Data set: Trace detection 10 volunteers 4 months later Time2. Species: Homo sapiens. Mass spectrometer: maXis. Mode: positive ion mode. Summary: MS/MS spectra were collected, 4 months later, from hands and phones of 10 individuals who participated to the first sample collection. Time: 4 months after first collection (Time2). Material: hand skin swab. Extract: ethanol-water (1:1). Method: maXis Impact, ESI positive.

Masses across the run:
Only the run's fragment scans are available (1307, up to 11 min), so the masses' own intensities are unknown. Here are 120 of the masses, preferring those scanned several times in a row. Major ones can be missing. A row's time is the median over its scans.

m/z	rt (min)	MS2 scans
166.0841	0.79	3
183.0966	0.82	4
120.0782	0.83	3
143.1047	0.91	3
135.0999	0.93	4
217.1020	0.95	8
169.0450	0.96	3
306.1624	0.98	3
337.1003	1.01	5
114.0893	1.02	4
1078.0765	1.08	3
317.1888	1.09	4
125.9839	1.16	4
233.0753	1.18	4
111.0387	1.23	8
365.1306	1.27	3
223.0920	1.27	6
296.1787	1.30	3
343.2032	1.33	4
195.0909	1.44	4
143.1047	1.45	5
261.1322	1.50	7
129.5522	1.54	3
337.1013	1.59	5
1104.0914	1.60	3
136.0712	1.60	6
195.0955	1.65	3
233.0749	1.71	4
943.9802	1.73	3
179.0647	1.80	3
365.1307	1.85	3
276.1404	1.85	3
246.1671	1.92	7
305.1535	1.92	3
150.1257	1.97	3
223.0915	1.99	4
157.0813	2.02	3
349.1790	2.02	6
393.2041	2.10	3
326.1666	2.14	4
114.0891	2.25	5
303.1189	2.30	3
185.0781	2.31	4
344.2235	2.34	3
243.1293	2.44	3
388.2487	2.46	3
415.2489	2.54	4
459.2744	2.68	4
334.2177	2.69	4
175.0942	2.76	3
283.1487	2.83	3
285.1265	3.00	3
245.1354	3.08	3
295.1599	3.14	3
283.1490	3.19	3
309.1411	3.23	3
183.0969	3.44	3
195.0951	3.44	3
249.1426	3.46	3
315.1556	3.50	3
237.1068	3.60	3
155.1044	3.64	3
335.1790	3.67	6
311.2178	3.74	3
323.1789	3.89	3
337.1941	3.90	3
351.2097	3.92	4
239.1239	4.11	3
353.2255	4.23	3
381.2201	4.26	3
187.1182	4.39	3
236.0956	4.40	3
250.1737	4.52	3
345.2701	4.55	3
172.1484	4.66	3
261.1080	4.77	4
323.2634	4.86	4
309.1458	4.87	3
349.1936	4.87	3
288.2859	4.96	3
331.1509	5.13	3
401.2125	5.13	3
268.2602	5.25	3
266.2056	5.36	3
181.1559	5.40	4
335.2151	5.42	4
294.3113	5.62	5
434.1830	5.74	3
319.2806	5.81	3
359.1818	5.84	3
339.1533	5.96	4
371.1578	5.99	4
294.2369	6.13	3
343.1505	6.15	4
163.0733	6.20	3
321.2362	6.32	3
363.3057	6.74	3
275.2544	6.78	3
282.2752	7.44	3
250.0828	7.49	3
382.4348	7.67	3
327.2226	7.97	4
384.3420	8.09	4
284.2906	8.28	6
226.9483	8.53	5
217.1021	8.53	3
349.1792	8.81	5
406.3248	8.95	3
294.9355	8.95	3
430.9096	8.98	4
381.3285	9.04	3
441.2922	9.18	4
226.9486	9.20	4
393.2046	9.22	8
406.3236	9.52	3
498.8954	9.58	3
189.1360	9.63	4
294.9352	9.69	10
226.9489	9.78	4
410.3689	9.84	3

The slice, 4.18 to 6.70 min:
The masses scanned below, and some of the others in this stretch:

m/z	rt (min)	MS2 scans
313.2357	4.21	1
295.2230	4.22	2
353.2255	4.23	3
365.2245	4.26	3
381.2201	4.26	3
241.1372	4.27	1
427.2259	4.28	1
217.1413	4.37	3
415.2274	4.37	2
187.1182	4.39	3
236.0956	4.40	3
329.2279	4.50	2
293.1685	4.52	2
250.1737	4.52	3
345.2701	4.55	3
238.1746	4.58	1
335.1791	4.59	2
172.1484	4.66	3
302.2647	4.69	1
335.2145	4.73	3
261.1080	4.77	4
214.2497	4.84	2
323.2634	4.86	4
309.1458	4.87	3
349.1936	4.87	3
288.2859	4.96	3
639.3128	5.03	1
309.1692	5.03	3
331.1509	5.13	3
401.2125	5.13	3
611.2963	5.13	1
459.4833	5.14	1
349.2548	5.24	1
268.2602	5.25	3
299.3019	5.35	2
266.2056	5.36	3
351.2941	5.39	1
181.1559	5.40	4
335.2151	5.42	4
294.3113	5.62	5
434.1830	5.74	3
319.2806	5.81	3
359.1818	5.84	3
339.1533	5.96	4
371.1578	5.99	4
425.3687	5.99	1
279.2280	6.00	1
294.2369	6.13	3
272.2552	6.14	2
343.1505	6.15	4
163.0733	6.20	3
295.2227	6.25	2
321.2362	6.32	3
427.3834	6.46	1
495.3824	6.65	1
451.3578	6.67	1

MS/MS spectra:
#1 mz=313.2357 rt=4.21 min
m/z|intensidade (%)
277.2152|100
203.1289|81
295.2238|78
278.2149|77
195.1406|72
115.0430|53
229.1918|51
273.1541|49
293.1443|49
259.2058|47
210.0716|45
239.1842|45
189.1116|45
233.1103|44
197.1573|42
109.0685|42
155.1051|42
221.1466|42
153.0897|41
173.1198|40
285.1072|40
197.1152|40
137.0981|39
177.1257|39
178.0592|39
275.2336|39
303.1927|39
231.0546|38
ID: Tentative composition C18H33O4+. Some main peaks are unassigned, so the spectrum may be mixed.

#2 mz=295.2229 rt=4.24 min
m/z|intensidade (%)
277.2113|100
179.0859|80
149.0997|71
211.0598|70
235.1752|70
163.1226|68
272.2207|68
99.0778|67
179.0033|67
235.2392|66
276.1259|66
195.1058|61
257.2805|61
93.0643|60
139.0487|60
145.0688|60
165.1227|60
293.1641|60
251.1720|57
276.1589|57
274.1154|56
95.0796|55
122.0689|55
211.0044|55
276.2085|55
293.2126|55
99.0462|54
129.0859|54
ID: Tentative composition C18H31O3+. This scan alone may not settle the call. Some main peaks are unassigned, so the spectrum may be mixed.

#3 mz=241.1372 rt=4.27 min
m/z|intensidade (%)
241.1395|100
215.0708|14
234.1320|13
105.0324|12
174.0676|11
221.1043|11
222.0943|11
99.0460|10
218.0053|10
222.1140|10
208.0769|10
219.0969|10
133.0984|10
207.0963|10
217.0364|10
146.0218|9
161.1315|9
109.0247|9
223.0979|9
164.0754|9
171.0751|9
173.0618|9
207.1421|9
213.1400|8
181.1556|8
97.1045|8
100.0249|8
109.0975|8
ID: Tentative composition C11H22NaO4+. This ion alone may not settle the call.

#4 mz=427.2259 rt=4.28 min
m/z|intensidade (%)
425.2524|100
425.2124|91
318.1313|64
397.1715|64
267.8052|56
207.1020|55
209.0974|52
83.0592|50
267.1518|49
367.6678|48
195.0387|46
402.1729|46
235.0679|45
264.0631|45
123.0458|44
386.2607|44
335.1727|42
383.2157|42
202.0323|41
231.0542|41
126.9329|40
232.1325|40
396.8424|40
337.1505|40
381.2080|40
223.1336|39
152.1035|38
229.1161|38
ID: Tentative composition C20H36NaO8+. This ion alone may not settle the call. Some main peaks are unassigned, so the spectrum may be mixed.

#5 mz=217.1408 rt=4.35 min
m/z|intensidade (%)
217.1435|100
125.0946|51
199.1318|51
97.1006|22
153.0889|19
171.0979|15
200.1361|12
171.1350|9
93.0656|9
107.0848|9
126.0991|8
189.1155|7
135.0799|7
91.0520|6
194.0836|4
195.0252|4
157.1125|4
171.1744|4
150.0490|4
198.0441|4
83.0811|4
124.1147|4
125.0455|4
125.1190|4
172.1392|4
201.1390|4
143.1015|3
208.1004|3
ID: [M+H]+ of C11H20O4; best candidate, uncertain: azelaic acid monoethyl ester, CCOC(=O)CCCCCCCC(=O)O. This scan alone may not settle the call. Estimated probability 0.59.
Possible structures for C11H20O4 [M+H]+ (probability): 0.59 azelaic acid monoethyl ester, CCOC(=O)CCCCCCCC(=O)O; 0.41 other
Peaks: 217.1435: C11H21O4+ precursor; 199.1318: C11H19O3+ (loss of H2O); 153.0889: C9H13O2+; 135.0799: C9H11O+; 125.0946: C8H13O+ (loss of C3H8O3); 107.0848: C8H11+; 97.1006: C7H13+

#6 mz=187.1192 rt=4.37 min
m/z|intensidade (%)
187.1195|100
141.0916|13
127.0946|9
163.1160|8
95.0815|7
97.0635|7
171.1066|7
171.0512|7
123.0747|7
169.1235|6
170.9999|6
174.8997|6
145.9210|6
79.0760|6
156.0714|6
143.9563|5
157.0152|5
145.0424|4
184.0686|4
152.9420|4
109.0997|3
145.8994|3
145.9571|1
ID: Ion formula C10H16N2Na+; adduct and structure open. This ion alone may not settle the call.

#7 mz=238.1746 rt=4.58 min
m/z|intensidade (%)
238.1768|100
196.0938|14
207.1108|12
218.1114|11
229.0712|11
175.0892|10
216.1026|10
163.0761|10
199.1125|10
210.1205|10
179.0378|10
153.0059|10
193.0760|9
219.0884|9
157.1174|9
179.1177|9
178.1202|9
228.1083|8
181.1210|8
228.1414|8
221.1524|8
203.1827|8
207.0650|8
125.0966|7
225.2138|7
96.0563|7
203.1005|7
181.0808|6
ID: Tentative composition C12H25NNaO2+. This ion alone may not settle the call.

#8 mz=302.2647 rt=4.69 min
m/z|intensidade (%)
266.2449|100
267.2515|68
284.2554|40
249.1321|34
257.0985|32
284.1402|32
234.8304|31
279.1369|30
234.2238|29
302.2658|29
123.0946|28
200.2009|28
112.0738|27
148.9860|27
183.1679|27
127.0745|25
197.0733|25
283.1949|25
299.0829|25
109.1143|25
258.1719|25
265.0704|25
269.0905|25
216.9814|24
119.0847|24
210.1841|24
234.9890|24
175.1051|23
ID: Tentative composition C17H36NO3+. This scan alone may not settle the call. Some main peaks are unassigned, so the spectrum may be mixed.

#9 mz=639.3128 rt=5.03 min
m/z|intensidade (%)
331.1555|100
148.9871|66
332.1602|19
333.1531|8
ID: Tentative composition C28H56NaO10S2+. This scan alone may not settle the call. Estimated probability 0.83.
Possible structures for C14H28O5S [2M+Na]+ (probability): 0.06 2-dodecanoyloxyethanesulfonic acid, CCCCCCCCCCCC(=O)OCCS(=O)(=O)O; 0.04 2-hydroxyethylsulfonyl dodecanoate, CCCCCCCCCCCC(=O)OS(=O)(=O)CCO; 0.90 other
Peaks: 148.9871: C2H6NaO4S+

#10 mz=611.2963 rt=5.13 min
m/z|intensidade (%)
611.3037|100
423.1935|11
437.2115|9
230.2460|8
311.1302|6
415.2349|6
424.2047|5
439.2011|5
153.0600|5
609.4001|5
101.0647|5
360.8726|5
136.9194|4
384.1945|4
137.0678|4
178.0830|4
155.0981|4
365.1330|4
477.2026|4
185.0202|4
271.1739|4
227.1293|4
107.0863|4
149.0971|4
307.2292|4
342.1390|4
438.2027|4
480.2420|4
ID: Tentative composition C29H48NaO12+.
Peaks: 611.3037: C29H48NaO12+ precursor; 423.1935: C20H32NaO8+; 415.2349: C21H35O8+; 307.2292: C19H31O3+; 227.1293: C12H19O4+; 185.0202: C9H6NaO3+; 149.0971: C10H13O+; 107.0863: C8H11+

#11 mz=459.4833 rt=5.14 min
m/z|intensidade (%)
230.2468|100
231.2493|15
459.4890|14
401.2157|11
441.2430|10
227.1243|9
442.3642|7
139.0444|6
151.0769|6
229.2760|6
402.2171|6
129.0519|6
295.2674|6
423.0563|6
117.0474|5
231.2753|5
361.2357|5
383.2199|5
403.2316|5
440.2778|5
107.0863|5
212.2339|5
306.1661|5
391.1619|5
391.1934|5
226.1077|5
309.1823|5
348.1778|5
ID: Tentative composition C28H63N2O2+. This scan alone may not settle the call. Estimated probability 0.60.
Peaks: 459.4890: C28H63N2O2+ precursor; 230.2468: C14H32NO+; 107.0863: C8H11+

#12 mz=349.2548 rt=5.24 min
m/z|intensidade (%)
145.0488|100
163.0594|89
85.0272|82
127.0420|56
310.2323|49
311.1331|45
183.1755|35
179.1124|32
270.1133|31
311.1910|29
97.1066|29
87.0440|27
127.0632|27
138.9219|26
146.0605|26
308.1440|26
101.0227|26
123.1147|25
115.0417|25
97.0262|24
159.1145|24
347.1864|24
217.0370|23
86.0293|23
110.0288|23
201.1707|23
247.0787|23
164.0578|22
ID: Ion formula C18H37O6+; adduct and structure open. This scan alone may not settle the call. Some main peaks are unassigned, so the spectrum may be mixed.

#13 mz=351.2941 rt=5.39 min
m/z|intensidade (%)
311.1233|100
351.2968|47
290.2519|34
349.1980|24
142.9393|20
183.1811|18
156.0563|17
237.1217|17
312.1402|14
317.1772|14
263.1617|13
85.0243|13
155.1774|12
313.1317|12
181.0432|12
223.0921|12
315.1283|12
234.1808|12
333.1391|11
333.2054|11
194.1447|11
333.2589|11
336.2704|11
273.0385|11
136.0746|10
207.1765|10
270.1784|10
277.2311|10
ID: Tentative composition C19H40N2NaO2+. This ion alone may not settle the call. Some main peaks are unassigned, so the spectrum may be mixed.

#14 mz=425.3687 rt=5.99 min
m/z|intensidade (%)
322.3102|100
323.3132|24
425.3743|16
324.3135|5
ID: Tentatively CCCCCCCCC=CCCCCCCCC(=O)NCCC[N+](C)(C)CC(=O)O or a related isomer (C25H48N2O3, [M+H]+). Estimated probability 0.64.
Peaks: 425.3743: C25H49N2O3+ precursor; 322.3102: C21H40NO+

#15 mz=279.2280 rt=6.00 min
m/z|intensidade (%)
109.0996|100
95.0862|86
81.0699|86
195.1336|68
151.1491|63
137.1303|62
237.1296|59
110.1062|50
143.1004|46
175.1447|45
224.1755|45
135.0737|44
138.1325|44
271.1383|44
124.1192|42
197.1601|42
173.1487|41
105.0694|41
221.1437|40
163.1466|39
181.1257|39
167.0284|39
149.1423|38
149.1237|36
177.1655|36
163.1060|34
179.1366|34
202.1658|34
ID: Ion formula C18H31O2+; adduct and structure open. This scan alone may not settle the call. Some main peaks are unassigned, so the spectrum may be mixed.

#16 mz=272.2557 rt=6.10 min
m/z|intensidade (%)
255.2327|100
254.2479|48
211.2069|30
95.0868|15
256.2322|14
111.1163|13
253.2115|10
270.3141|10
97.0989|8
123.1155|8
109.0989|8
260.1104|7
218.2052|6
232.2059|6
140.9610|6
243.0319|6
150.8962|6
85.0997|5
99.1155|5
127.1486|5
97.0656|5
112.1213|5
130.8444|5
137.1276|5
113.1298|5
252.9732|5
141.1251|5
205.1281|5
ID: Tentatively Myristoyl Ethanolamide, CCCCCCCCCCCCCC(=O)NCCO or a related isomer (C16H33NO2, [M+H]+). Estimated probability 0.59.
Possible structures for C16H33NO2 [M+H]+ (probability): 0.24 Myristoyl Ethanolamide, CCCCCCCCCCCCCC(=O)NCCO; 0.76 other
Peaks: 255.2327: C16H31O2+ (loss of NH3); 254.2479: C16H32NO+ (loss of H2O); 211.2069: C14H27O+ (loss of C2H7NO); 127.1486: C9H19+; 123.1155: C9H15+; 111.1163: C8H15+; 99.1155: C7H15+; 97.0656: C6H9O+; 95.0868: C7H11+; 85.0997: C6H13+

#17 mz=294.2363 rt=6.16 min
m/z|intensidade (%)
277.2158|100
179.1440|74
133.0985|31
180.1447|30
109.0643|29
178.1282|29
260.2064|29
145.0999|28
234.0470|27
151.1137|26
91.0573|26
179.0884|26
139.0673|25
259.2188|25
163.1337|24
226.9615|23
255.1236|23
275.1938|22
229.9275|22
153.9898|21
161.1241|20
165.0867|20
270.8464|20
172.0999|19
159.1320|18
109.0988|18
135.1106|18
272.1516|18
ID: Comes out with scan 16, and together they fit one molecule, C16H33NO2, as [M+H]+ there and [M+Na]+ here. That would make the ion C16H33NNaO2+.

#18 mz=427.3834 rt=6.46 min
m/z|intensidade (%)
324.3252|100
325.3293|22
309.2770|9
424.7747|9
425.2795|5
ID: C25H51N2O3+; most likely C25H50N2O3 as [M+H]+. No structure assigned. Estimated probability 0.72.
Possible structures for C25H50N2O3 [M+H]+ (probability): 0.49 carboxymethyl-dimethyl-[3-(octadecanoylamino)propyl]azanium, CCCCCCCCCCCCCCCCCC(=O)NCCC[N+](C)(C)CC(=O)[O-]; 0.05 CC(C)CCCCCCCCCCCCCCC(=O)NCCC[N+](C)(C)CC(=O)[O-]; 0.46 other
Peaks: 324.3252: C21H42NO+; 309.2770: C20H37O2+

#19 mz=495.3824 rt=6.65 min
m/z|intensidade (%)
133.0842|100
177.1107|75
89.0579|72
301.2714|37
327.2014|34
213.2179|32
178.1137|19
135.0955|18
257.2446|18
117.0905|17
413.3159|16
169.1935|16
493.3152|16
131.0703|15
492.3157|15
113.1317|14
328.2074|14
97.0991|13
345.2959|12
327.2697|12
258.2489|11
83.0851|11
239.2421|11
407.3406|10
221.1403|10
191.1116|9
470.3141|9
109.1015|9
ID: Tentative composition C26H55O8+. This scan alone may not settle the call. Estimated probability 0.73.
Possible structures for C26H54O8 [M+H]+ (probability): 0.24 Dodecylheptaglycol, CCCCCCCCCCCCOCCOCCOCCOCCOCCOCCOCCO; 0.04 CCCCCCCCCCCCC(O)COCCOCCOCCOCCOCCOCCO; 0.04 CCCCCCCC(CCCC)OCCOCCOCCOCCOCCOCCOCCO; 0.68 other
Peaks: 407.3406: C22H47O6+ (loss of C4H8O2); 345.2959: C20H41O4+; 327.2014: C14H31O8+; 301.2714: C18H37O3+; 257.2446: C16H33O2+; 221.1403: C10H21O5+; 177.1107: C8H17O4+; 169.1935: C12H25+; 133.0842: C6H13O3+; 131.0703: C6H11O3+; 117.0905: C6H13O2+; 113.1317: C8H17+; 109.1015: C8H13+; 89.0579: C4H9O2+; 83.0851: C6H11+

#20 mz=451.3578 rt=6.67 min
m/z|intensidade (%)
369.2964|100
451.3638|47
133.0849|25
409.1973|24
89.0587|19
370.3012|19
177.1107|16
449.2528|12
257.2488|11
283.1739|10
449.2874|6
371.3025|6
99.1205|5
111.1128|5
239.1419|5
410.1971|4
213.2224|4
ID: C24H51O7+; most likely C24H50O7 as [M+H]+. No structure assigned. Estimated probability 0.72. Likely class: Organooxygen compounds. This scan alone may not settle the call.
Possible structures for C24H50O7 [M+H]+ (probability): 0.33 Hexaethylene glycol monododecyl ether, CCCCCCCCCCCCOCCOCCOCCOCCOCCOCCO; 0.67 other
Peaks: 451.3638: C24H51O7+ precursor; 369.2964: C22H41O4+; 283.1739: C12H27O7+; 257.2488: C16H33O2+; 213.2224: C14H29O+

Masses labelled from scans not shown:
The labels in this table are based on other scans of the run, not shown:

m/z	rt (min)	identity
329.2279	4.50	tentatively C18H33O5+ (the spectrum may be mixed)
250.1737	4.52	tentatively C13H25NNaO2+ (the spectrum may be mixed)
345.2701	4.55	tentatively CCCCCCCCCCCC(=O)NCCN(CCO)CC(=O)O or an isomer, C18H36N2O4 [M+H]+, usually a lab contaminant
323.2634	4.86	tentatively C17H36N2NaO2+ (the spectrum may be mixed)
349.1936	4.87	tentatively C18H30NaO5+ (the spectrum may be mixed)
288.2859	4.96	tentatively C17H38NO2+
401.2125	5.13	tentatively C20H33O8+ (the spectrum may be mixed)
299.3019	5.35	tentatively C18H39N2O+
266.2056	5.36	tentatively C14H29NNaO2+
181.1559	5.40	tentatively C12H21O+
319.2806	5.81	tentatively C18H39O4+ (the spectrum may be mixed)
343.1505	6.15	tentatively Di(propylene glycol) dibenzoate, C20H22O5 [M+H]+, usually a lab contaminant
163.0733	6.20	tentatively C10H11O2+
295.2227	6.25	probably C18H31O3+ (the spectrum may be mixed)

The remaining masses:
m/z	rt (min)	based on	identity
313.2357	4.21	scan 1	tentatively C18H33O4+ (the spectrum may be mixed)
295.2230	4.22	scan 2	tentatively C18H31O3+ (the spectrum may be mixed)
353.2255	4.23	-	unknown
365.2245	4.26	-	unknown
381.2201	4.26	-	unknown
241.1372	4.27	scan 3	tentatively C11H22NaO4+
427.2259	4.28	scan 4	tentatively C20H36NaO8+ (the spectrum may be mixed)
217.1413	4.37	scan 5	tentatively azelaic acid monoethyl ester, C11H20O4 [M+H]+
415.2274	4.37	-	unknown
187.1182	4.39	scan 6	probably C10H16N2Na+
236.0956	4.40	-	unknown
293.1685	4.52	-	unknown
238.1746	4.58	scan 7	tentatively C12H25NNaO2+
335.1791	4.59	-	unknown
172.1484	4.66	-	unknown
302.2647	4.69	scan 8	tentatively C17H36NO3+ (the spectrum may be mixed)
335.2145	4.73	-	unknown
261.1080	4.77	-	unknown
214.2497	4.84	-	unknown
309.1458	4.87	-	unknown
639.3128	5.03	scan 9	tentatively C28H56NaO10S2+
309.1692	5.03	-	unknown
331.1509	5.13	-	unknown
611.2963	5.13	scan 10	tentatively C29H48NaO12+
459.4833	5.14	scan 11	tentatively C28H63N2O2+
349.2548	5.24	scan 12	probably C18H37O6+ (the spectrum may be mixed)
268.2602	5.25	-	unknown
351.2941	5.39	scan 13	tentatively C19H40N2NaO2+ (the spectrum may be mixed)
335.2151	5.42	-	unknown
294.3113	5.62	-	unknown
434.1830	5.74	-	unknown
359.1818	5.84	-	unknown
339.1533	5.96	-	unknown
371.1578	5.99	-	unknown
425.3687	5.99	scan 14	tentatively CCCCCCCCC=CCCCCCCCC(=O)NCCC[N+](C)(C)CC(=O)O or an isomer, C25H48N2O3 [M+H]+, usually a lab contaminant
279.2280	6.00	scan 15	probably C18H31O2+ (the spectrum may be mixed)
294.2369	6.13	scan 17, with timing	probably [M+Na]+ of the molecule that gives 272.2552 (tentatively Myristoyl Ethanolamide or an isomer)
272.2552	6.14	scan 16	tentatively Myristoyl Ethanolamide or an isomer, C16H33NO2 [M+H]+
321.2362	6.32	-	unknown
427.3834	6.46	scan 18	probably C25H50N2O3 [M+H]+
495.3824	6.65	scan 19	tentatively C26H55O8+
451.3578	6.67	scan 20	probably C24H50O7 [M+H]+

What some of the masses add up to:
- At 6.14 min, 2 masses probably come from one molecule, tentatively Myristoyl Ethanolamide or an isomer (C16H33NO2): 272.2552 [M+H]+ and 294.2369 [M+Na]+.